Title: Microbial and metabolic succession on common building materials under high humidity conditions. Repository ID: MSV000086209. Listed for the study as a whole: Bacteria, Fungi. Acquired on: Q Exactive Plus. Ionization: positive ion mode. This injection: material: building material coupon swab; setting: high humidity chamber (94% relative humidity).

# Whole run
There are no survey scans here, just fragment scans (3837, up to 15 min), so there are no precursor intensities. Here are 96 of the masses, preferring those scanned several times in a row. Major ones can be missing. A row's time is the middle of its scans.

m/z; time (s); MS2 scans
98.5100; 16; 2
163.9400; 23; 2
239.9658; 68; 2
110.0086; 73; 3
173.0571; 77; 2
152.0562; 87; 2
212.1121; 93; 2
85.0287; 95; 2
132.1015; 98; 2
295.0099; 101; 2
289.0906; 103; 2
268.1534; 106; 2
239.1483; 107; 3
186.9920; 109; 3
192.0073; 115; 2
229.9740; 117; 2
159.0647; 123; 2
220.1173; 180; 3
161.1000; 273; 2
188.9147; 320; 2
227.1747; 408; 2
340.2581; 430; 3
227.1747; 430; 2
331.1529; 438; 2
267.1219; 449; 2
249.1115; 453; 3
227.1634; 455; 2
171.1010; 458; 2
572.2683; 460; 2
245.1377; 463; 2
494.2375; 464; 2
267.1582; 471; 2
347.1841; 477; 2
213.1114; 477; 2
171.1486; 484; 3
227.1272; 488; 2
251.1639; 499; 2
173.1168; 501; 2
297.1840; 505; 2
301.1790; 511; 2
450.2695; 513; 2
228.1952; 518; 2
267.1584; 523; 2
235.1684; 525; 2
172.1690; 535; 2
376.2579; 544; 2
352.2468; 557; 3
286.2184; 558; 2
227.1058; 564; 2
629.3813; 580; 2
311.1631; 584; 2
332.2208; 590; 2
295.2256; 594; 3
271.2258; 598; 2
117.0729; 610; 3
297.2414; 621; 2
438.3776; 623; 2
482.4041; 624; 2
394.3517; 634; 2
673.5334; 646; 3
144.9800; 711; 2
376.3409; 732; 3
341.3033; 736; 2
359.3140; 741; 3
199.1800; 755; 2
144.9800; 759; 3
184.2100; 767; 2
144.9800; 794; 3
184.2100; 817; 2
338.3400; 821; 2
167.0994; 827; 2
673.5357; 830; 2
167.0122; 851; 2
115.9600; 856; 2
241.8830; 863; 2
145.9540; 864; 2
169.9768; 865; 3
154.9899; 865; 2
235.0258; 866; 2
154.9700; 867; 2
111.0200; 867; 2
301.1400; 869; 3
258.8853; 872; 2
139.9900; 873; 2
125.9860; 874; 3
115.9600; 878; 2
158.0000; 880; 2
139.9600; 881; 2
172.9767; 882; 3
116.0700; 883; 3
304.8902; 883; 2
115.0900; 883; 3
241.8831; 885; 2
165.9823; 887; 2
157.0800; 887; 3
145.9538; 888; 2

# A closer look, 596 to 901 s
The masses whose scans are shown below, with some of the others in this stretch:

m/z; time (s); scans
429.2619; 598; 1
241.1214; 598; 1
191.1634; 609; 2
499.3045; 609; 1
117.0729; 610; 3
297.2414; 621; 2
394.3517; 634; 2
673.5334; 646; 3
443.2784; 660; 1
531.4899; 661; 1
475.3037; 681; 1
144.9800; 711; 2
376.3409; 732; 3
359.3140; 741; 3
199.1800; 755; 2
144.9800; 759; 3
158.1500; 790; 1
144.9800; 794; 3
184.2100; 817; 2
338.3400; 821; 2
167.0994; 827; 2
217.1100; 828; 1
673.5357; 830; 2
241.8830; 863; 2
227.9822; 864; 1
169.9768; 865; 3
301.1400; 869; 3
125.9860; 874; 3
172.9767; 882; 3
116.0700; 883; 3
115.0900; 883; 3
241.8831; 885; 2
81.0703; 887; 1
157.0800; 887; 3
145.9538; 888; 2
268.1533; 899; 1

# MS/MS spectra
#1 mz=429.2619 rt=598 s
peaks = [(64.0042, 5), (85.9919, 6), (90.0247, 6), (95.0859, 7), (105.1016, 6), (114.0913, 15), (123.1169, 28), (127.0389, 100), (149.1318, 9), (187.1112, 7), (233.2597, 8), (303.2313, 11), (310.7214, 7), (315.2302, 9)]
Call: Tentative composition C26H37O5+. Confidence 0.58.
Peak assignments: 315.2302 = C21H31O2+ loss of C5H6O3 | 303.2313 = C20H31O2+ loss of C6H6O3 | 187.1112 = C13H15O+ | 149.1318 = C11H17+ | 127.0389 = C6H7O3+ | 123.1169 = C9H15+ | 95.0859 = C7H11+

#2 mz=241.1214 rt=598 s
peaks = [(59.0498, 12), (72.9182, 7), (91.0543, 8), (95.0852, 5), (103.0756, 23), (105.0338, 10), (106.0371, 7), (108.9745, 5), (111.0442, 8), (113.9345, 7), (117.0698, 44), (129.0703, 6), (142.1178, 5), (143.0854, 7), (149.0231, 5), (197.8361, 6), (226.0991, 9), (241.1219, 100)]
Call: Tentative composition C16H17O2+. This spectrum alone may not be enough to confirm it. Confidence 0.59.
Peak assignments: 241.1219 = C16H17O2+ (precursor) | 226.0991 = C15H14O2+• | 143.0854 = C11H11+ loss of C5H6O2 | 129.0703 = C10H9+ loss of C6H8O2 | 117.0698 = C9H9+ loss of C7H8O2 | 111.0442 = C6H7O2+ loss of C10H10 | 105.0338 = C7H5O+ loss of C9H12O | 103.0756 = C5H11O2+ loss of C11H6 | 95.0852 = C7H11+ loss of C9H6O2 | 91.0543 = C7H7+ loss of C9H10O2 | 59.0498 = C3H7O+ loss of C13H10O

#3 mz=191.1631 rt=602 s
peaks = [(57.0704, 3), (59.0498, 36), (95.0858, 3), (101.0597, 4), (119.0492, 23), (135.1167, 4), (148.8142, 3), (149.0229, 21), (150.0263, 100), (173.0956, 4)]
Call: Tentative composition C10H23O3+. Some main peaks are unassigned, so the spectrum may be mixed.

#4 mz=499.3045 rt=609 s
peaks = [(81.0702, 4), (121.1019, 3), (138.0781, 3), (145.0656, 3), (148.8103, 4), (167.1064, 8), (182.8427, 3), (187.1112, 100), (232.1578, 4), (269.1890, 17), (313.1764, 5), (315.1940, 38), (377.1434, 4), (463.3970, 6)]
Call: Tentative composition C31H39N4O2+. Another ion of the same compound would help confirm this. Confidence 0.60.
Peak assignments: 315.1940 = C18H25N3O2+• | 269.1890 = C19H25O+ | 187.1112 = C13H15O+ | 167.1064 = C10H15O2+

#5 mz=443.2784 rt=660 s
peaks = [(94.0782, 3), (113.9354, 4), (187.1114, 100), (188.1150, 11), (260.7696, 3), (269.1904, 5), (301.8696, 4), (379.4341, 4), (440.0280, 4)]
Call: Tentative composition C27H39O5+. Confidence 0.69.
Peak assignments: 269.1904 = C19H25O+ loss of C8H14O4 | 187.1114 = C13H15O+

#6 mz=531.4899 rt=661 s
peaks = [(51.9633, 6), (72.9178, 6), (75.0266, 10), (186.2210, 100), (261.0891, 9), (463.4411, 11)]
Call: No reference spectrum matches. Formula candidates: C34H63N2O2+, score 0.19.

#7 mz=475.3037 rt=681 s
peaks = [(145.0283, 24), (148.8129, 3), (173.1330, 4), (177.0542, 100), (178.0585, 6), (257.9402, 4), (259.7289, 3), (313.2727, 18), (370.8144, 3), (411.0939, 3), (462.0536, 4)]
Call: Tentatively COc1cc(C=CC(=O)OCCCCCCCCC=CCCCCCCCC(=O)O)ccc1O or a related isomer (C28H42O6, [M+H]+). Confidence 0.51.
Chance of each structure for C28H42O6 [M+H]+: 0.20 COc1cc(C=CC(=O)OCCCCCCCCC=CCCCCCCCC(=O)O)ccc1O | 0.16 COC(=O)C=CCCCCCCCCCCCCCCOC(=O)C=Cc1ccc(O)c(OC)c1 | 0.03 CCCCCCC(CC=CCCCCCCCC(=O)O)OC(=O)C=Cc1ccc(O)c(OC)c1 | 0.61 none of these
Peak assignments: 313.2727 = C19H37O3+ loss of C9H6O3 | 177.0542 = C10H9O3+ | 145.0283 = C9H5O2+

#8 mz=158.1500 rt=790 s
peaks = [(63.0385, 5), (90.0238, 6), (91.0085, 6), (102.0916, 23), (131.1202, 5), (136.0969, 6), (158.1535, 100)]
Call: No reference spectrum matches. No confident formula.

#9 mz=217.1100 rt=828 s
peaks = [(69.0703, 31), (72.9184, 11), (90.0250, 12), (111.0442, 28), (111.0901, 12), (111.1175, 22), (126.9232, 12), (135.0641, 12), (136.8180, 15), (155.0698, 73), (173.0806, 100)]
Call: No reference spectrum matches. No confident formula. Fragments with one fitting formula: 111.1175 C8H15+, 69.0703 C5H9+.

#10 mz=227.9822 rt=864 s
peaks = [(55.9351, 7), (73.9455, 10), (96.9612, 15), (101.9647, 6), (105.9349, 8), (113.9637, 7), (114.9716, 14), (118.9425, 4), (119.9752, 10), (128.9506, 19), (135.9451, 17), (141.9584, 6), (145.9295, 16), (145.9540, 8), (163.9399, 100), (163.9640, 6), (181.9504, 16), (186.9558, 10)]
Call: Reads as inorganic or metal-containing ion. Confidence 0.80.

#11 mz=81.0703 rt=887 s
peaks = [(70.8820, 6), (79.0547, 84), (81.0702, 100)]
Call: Composition C6H9+; not identified further. A better scan would help confirm this.

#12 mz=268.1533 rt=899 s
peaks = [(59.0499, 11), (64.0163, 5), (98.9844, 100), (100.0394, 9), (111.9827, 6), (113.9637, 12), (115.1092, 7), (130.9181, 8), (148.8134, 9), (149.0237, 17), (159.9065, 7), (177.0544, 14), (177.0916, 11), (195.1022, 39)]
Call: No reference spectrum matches. No confident formula. Mass differences fit C3H9NO2 to 177.0916. Fragments with one fitting formula: 100.0394 C4H6NO2+, 59.0499 C3H7O+.

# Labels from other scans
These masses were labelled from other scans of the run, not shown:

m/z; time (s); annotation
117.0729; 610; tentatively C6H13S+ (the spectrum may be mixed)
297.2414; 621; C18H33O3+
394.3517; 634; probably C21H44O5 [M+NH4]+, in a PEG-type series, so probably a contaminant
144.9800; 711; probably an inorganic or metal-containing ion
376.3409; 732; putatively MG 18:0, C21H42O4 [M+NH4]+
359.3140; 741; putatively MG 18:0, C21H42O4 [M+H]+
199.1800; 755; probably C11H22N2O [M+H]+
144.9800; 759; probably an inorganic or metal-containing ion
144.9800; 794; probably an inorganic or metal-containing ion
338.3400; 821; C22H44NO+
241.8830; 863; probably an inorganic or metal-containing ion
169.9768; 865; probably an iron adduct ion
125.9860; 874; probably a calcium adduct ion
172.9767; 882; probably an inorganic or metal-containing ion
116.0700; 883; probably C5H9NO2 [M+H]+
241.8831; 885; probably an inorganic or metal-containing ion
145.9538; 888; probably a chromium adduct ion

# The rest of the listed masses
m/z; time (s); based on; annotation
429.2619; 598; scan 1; tentatively C26H37O5+
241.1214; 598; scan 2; tentatively C16H17O2+
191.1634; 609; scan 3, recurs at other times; tentatively C10H23O3+ (the spectrum may be mixed) (perhaps background, or a peak's tail)
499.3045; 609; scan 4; tentatively C31H39N4O2+
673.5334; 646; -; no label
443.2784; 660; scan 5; tentatively C27H39O5+
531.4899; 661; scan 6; no label
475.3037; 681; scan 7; tentatively COc1cc(C=CC(=O)OCCCCCCCCC=CCCCCCCCC(=O)O)ccc1O or an isomer, C28H42O6 [M+H]+
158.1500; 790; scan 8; no label
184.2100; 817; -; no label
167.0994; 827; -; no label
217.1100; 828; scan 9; no label
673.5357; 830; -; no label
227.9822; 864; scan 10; probably an inorganic or metal-containing ion
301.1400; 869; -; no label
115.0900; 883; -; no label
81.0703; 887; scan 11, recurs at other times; probably C6H9+ (perhaps background, or a peak's tail)
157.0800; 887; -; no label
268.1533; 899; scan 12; no label